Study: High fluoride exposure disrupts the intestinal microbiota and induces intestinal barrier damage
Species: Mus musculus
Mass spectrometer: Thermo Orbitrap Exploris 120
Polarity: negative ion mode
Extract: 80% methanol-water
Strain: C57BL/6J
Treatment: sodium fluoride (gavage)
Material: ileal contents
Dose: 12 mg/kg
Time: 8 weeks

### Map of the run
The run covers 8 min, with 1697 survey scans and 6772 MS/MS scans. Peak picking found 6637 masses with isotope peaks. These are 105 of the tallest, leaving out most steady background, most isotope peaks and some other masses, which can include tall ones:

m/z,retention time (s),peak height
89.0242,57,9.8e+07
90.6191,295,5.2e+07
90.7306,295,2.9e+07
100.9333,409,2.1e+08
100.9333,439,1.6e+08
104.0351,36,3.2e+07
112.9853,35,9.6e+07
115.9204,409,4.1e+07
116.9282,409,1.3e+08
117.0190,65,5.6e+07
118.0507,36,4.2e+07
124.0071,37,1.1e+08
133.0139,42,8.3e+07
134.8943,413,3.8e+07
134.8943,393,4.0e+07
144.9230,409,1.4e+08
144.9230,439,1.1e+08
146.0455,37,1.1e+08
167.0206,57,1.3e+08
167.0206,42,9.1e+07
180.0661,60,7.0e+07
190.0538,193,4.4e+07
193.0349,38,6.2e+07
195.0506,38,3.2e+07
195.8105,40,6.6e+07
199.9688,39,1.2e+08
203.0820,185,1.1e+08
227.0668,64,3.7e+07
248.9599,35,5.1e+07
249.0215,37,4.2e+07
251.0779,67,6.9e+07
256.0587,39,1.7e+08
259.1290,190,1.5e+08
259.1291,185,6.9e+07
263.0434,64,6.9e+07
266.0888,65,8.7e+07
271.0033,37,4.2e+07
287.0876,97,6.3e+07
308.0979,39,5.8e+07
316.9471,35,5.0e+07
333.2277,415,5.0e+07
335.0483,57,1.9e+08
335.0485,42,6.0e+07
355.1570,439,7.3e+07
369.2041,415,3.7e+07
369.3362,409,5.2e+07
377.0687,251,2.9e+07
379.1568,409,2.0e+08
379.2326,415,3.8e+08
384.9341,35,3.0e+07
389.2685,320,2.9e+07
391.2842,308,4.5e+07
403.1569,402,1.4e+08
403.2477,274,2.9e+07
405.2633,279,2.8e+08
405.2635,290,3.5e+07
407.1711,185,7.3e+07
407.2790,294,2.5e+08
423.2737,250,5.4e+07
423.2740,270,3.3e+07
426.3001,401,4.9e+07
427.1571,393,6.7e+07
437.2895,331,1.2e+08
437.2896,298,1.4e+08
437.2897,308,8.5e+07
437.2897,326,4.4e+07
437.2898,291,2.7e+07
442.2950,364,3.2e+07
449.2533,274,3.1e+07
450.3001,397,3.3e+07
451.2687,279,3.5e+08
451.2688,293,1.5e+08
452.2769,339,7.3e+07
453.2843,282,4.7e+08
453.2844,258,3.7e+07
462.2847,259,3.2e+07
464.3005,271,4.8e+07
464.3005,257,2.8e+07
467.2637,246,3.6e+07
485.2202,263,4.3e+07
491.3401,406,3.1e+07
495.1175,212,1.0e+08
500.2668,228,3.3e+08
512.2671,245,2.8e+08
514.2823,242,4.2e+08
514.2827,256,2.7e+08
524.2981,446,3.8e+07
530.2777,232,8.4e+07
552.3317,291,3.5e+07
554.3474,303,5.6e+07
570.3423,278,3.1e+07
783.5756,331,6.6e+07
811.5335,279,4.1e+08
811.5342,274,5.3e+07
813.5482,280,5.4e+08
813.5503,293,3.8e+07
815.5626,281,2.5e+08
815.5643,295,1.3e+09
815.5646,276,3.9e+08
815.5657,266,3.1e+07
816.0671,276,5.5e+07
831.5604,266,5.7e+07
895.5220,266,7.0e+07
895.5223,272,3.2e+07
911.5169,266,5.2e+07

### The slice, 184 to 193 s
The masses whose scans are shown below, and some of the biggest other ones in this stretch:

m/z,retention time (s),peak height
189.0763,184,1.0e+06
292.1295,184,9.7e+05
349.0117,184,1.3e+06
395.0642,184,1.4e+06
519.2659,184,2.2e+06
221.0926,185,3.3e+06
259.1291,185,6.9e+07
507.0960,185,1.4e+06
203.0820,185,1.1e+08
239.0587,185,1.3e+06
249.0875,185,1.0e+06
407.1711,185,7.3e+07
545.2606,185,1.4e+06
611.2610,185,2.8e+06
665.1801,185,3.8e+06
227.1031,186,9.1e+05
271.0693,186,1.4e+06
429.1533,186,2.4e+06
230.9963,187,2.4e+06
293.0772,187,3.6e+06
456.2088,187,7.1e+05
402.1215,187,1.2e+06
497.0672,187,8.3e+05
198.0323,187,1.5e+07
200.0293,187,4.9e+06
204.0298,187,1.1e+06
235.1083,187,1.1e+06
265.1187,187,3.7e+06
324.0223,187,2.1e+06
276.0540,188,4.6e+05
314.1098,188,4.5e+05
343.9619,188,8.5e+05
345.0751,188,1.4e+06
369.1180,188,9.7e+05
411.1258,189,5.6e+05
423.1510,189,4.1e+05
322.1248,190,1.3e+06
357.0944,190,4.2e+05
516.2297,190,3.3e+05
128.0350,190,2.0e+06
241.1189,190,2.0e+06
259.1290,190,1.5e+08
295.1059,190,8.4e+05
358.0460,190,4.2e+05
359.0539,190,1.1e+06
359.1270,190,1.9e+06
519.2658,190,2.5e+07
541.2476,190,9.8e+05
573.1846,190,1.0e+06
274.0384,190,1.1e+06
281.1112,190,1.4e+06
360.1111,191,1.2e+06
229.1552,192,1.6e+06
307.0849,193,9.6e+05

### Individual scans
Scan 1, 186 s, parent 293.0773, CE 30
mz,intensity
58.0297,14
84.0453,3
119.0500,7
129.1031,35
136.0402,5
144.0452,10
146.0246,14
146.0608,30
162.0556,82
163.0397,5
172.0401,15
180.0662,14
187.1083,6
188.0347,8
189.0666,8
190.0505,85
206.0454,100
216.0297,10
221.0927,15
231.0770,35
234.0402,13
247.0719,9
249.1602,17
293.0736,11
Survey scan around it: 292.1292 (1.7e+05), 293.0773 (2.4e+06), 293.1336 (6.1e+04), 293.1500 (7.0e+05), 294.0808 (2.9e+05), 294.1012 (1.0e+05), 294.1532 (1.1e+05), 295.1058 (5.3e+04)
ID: The ion is C13H13N2O6-.
Peak assignments:
247.0719 C12H11N2O4-
234.0402 C11H8NO5-
231.0770 C12H11N2O3-
221.0927 C11H13N2O3-
216.0297 C11H6NO4-
206.0454 C10H8NO4-
190.0505 C10H8NO3-
189.0666 C10H9N2O2-
188.0347 C10H6NO3-
180.0662 C9H10NO3-
172.0401 C10H6NO2-
163.0397 C9H7O3-
162.0556 C9H8NO2-
146.0608 C9H8NO-
144.0452 C9H6NO-
136.0402 C7H6NO2-
119.0500 C8H7O-
58.0297 C2H4NO-

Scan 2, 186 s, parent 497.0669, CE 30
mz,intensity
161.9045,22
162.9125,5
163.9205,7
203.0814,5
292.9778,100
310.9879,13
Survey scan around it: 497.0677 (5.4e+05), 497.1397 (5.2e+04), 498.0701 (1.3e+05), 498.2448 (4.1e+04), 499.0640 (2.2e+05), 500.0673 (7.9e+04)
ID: Likely inorganic or metal-containing ion.

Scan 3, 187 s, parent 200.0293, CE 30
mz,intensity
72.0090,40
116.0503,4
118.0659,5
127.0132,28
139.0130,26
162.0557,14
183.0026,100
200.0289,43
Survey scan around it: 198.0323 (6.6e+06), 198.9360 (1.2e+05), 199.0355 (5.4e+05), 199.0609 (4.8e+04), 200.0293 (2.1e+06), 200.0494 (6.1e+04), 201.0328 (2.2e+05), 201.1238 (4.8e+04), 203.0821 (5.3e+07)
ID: The ion is C9H9ClNO2-. What was isolated is the M+2 isotope of that ion.

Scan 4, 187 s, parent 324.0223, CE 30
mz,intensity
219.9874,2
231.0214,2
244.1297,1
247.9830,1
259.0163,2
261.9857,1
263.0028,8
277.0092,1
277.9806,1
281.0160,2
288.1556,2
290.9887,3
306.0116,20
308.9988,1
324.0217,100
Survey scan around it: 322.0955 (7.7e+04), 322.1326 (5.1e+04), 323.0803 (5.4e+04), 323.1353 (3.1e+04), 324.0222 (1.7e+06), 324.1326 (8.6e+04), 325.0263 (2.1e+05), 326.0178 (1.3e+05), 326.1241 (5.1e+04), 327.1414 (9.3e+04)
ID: [M-H]- of C11H11N5O3S2, probably Urothion, CSc1c(C(O)CO)sc2nc3nc(N)[nH]c(=O)c3nc12.
Ranked candidates for C11H11N5O3S2 [M-H]-:
Urothion, CSc1c(C(O)CO)sc2nc3nc(N)[nH]c(=O)c3nc12 (0.71)
none of these (0.29)
Peak assignments:
324.0217 C11H10N5O3S2- (precursor)
306.0116 C11H8N5O2S2-
281.0160 C10H9N4O2S2-
231.0214 C9H5N5OS-•

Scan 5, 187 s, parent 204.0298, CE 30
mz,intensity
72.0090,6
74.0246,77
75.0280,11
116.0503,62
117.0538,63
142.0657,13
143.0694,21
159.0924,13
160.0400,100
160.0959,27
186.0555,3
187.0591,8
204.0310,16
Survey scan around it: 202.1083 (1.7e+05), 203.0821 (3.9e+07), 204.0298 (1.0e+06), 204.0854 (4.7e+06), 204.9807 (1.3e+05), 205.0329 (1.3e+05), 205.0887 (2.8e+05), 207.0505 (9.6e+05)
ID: Likely formula C10H7NO4 ([M-H]-, ion C10H6NO4-). The spectrum may be mixed.

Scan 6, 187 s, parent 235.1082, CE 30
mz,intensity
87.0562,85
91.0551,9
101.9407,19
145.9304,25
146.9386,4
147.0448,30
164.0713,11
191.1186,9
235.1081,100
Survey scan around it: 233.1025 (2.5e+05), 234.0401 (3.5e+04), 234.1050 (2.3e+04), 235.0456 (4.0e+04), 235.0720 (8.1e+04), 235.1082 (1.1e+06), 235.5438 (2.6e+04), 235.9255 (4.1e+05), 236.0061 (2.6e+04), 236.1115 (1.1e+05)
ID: [M-H]- of C12H16N2O3. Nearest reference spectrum Ala-phe, CC(N)C(=O)NC(Cc1ccccc1)C(=O)O; the fit is partial, so an isomer is as likely.
Peak assignments:
235.1081 C12H15N2O3- (precursor)
191.1186 C11H15N2O-
164.0713 C9H10NO2-
147.0448 C9H7O2-
91.0551 C7H7-
87.0562 C3H7N2O-

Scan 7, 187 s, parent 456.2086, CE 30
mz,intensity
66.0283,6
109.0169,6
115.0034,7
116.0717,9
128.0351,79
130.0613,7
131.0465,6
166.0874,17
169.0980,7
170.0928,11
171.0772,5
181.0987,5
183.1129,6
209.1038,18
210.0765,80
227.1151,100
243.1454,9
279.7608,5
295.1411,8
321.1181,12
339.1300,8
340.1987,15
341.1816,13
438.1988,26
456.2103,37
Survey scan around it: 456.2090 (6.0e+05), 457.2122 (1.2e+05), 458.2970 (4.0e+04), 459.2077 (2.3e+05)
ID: Neutral losses: H2O to 438.1988.

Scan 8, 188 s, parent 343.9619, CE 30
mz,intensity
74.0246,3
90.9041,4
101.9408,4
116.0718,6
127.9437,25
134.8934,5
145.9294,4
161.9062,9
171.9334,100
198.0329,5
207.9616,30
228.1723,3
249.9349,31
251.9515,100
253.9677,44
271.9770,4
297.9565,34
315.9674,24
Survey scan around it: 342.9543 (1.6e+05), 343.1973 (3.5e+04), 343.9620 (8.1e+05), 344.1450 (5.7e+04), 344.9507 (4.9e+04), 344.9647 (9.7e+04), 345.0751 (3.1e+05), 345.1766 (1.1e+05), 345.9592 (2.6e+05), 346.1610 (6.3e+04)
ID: Likely inorganic or metal-containing ion.

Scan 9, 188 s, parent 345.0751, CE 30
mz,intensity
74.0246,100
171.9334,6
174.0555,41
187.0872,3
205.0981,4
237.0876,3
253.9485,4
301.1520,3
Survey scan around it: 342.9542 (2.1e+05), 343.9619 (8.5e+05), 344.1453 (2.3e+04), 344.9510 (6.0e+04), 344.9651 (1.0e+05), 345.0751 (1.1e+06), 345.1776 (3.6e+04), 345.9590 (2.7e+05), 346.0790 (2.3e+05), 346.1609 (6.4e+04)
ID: Formula candidates: C13H17N2O7S- 0.81; C15H14N4O4P- 0.11. If right, neutral C13H18N2O7S, [M-H]-. If C13H17N2O7S-: assigned ions: 174.0555 C10H8NO2-, 74.0246 C2H4NO2-.

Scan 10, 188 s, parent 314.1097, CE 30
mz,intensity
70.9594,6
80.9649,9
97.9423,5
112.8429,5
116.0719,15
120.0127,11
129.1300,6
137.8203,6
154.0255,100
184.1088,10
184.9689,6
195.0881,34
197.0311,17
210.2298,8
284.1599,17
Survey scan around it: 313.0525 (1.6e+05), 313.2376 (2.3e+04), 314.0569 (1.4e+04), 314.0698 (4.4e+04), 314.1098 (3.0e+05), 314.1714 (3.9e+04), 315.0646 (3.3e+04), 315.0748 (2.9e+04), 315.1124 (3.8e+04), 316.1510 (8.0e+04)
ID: Unassigned.

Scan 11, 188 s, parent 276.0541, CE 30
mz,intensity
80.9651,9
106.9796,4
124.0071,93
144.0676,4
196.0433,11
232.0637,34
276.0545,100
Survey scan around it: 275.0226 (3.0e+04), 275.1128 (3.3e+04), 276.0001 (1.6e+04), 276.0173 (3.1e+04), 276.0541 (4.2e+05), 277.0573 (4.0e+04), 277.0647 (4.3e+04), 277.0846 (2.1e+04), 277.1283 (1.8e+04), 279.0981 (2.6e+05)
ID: Likely formula C10H15NO6S ([M-H]-, ion C10H14NO6S-).
Peak assignments:
276.0545 C10H14NO6S- (precursor)
232.0637 C9H14NO4S-
196.0433 C9H10NO2S-
124.0071 C2H6NO3S-
106.9796 C2H3O3S-
80.9651 HO3S-

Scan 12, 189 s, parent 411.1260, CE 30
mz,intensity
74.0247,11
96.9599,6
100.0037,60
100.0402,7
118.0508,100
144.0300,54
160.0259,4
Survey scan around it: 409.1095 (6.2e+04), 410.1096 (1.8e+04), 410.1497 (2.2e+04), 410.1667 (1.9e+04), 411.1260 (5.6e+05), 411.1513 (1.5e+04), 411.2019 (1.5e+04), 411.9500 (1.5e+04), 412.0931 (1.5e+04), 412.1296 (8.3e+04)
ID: [M-H]- of C15H20N6O8, probably N6-Threonylcarbamoyladenosine, CC(O)C(NC(=O)Nc1ncnc2c1ncn2C1OC(CO)C(O)C1O)C(=O)O.
Ranked candidates for C15H20N6O8 [M-H]-:
N6-Threonylcarbamoyladenosine, CC(O)C(NC(=O)Nc1ncnc2c1ncn2C1OC(CO)C(O)C1O)C(=O)O (0.86)
none of these (0.14)
Peak assignments:
144.0300 C5H6NO4-
118.0508 C4H8NO3-
100.0402 C4H6NO2-
100.0037 C3H2NO3-
74.0247 C2H4NO2- glycinate

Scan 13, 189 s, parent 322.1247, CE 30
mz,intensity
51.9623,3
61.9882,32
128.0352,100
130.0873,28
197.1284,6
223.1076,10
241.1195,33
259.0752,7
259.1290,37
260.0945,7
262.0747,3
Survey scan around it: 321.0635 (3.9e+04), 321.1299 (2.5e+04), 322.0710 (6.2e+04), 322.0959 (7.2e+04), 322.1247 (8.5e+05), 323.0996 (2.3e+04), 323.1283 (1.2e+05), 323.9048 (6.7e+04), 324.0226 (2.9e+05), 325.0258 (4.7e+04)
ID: Not annotated.

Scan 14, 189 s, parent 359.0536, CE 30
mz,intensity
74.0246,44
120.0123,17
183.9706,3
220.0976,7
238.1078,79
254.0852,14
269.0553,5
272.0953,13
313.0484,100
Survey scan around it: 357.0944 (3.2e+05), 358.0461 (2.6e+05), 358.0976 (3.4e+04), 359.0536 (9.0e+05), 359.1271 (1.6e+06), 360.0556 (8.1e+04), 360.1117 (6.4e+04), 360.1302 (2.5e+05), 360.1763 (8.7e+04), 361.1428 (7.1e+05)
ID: Neutral losses: CH2O2 to 313.0484. The spectrum may be mixed.

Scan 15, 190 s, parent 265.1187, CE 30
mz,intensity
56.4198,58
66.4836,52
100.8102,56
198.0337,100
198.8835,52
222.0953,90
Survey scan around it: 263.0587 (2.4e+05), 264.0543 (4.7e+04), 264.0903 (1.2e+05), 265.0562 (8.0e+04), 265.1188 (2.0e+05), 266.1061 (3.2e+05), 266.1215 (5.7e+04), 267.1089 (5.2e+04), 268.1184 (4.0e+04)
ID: The ion is C13H17N2O4-. A better scan would help confirm this. Some main peaks are unassigned, so the spectrum may be mixed.

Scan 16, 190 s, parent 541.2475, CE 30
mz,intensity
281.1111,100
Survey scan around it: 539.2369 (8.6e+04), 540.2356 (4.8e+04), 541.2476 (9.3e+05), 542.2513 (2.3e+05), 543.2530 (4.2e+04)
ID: The ion is C22H38N4NaO10-. Another ion of the same compound would help confirm this.
Peak assignments:
281.1111 C11H18N2NaO5-

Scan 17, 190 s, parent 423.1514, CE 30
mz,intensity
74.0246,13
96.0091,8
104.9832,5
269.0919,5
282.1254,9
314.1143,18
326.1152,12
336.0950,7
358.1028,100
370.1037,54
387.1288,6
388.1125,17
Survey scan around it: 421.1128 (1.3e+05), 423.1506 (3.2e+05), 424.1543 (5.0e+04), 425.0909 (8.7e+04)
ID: Likely formula C18H24N4O8 ([M-H]-, ion C18H23N4O8-).
Peak assignments:
370.1037 C18H16N3O6-
358.1028 C17H16N3O6-
314.1143 C16H16N3O4-
269.0919 C15H13N2O3-
104.9832 C2HO5-
96.0091 C4H2NO2-
74.0246 C2H4NO2-

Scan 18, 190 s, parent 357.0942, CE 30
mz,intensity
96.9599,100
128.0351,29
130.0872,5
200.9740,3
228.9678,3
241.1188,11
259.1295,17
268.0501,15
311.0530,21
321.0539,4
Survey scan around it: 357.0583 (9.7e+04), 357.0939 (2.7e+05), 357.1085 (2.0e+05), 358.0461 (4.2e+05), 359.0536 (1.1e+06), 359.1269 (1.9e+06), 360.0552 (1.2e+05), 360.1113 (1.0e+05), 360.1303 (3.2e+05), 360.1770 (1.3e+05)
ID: Formula candidates: C15H21N2O4S2- 0.36. The spectrum may be mixed.

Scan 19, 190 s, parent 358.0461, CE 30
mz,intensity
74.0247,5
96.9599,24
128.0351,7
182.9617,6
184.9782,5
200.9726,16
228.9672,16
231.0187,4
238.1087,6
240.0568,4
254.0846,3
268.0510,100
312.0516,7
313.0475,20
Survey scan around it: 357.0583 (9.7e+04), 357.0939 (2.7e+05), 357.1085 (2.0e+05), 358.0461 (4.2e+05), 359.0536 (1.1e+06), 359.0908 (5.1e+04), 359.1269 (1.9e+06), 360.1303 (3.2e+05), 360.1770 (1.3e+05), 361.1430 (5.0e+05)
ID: Unassigned.

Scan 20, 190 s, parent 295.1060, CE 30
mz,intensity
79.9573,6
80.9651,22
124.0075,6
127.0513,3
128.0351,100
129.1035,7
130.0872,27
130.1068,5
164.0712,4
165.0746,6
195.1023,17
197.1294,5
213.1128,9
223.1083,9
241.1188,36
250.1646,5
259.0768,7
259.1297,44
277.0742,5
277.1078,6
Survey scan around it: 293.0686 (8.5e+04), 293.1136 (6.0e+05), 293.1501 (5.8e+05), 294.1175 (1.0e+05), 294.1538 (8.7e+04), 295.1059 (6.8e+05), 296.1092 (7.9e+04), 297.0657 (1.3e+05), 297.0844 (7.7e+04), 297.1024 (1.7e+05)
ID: [M+Cl]- of C11H20N2O5; a weak lead is gamma-Glutamylleucine, CC(C)CC(NC(=O)CCC(N)C(=O)O)C(=O)O or something close to it.
Ranked candidates for C11H20N2O5 [M+Cl]-:
gamma-Glutamylleucine, CC(C)CC(NC(=O)CCC(N)C(=O)O)C(=O)O (0.44)
gamma-Glu-Ile, CCC(C)C(NC(=O)CCC(N)C(=O)O)C(=O)O (0.11)
2-[[(4S)-4-amino-4-carboxybutanoyl]amino]hexanoic acid, CCCCC(NC(=O)CCC(N)C(=O)O)C(=O)O (0.04)
Leu-Glu, CC(C)CC(N)C(=O)NC(CCC(=O)O)C(=O)O (0.04)
Glu-Leu, CC(C)CC(NC(=O)C(N)CCC(=O)O)C(=O)O (0.04)
none of these (0.33)
Peak assignments:
259.1297 C11H19N2O5-
241.1188 C11H17N2O4-
223.1083 C11H15N2O3-
213.1128 C11H17O4-
197.1294 C10H17N2O2-
195.1023 C11H15O3-
164.0712 C9H10NO2-
130.0872 C6H12NO2-
129.1035 C6H13N2O-
128.0351 C5H6NO3-

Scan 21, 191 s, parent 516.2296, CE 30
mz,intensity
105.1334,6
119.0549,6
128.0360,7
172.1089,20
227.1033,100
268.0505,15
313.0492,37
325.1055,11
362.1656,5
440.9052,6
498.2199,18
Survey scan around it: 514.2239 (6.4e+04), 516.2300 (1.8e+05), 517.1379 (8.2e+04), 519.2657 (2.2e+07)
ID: Neutral losses: H2O to 498.2199.

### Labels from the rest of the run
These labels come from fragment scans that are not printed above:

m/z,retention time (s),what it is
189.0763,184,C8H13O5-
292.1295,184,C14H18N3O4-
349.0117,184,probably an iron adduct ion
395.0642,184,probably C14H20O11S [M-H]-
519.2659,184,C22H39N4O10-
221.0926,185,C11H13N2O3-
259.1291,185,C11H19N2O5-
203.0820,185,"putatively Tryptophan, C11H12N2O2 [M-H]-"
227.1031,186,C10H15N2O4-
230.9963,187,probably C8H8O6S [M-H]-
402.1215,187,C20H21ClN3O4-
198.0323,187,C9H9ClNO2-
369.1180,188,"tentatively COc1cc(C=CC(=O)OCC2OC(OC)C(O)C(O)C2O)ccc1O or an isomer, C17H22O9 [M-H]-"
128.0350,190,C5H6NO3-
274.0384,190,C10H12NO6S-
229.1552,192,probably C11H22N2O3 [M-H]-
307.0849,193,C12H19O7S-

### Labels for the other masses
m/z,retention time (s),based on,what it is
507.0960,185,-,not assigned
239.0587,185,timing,probably [M+Cl]- of the molecule that gives 203.0820 (putatively Tryptophan)
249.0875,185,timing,probably [M+HCOO]- of the molecule that gives 203.0820 (putatively Tryptophan)
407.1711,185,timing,probably [2M-H]- of the molecule that gives 203.0820 (putatively Tryptophan)
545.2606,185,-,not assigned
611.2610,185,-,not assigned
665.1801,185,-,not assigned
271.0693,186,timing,probably [M-H+HCOONa]- of the molecule that gives 203.0820 (putatively Tryptophan)
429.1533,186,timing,probably [2M+Na-2H]- of the molecule that gives 203.0820 (putatively Tryptophan)
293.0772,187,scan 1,C13H13N2O6-
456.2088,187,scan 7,not assigned
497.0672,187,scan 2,probably an inorganic or metal-containing ion
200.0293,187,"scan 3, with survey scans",probably an isotope peak of 198.0323
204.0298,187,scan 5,probably C10H7NO4 [M-H]- (the spectrum may be mixed)
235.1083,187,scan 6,"tentatively Ala-phe or an isomer, C12H16N2O3 [M-H]-"
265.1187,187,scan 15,probably C13H17N2O4- (the spectrum may be mixed)
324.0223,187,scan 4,"likely Urothion, C11H11N5O3S2 [M-H]-"
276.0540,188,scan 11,probably C10H15NO6S [M-H]-
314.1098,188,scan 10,not assigned
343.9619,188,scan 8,probably an inorganic or metal-containing ion
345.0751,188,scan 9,not assigned
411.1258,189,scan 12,"likely N6-Threonylcarbamoyladenosine, C15H20N6O8 [M-H]-"
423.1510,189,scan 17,probably C18H24N4O8 [M-H]-
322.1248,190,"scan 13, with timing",probably [M+NO3]- of the molecule that gives 295.1059 (tentatively gamma-Glutamylleucine or an isomer)
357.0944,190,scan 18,not assigned
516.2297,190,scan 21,not assigned
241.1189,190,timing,probably [M-H-H2O]- of the molecule that gives 295.1059 (tentatively gamma-Glutamylleucine or an isomer)
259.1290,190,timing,probably [M-H]- of the molecule that gives 295.1059 (tentatively gamma-Glutamylleucine or an isomer)
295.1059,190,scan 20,"tentatively gamma-Glutamylleucine or an isomer, C11H20N2O5 [M+Cl]-"
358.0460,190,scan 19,not assigned
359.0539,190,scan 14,not assigned
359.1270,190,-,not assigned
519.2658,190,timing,probably [2M-H]- of the molecule that gives 295.1059 (tentatively gamma-Glutamylleucine or an isomer)
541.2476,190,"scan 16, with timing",probably [2M+Na-2H]- of the molecule that gives 295.1059 (tentatively gamma-Glutamylleucine or an isomer)
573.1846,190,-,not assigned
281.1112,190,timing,probably [M+Na-2H]- of the molecule that gives 295.1059 (tentatively gamma-Glutamylleucine or an isomer)
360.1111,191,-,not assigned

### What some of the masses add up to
- At 185 s, 6 masses probably come from one molecule, putatively Tryptophan (C11H12N2O2): 203.0820 [M-H]-, 249.0875 [M+HCOO]-, 239.0587 [M+Cl]-, 271.0693 [M-H+HCOONa]-, 407.1711 [2M-H]- and 429.1533 [2M+Na-2H]-.
- At 190 s, 7 masses probably come from one molecule, tentatively gamma-Glutamylleucine or an isomer (C11H20N2O5): 295.1059 [M+Cl]-, 259.1290 [M-H]-, 322.1248 [M+NO3]-, 281.1112 [M+Na-2H]-, 241.1189 [M-H-H2O]-, 519.2658 [2M-H]- and 541.2476 [2M+Na-2H]-.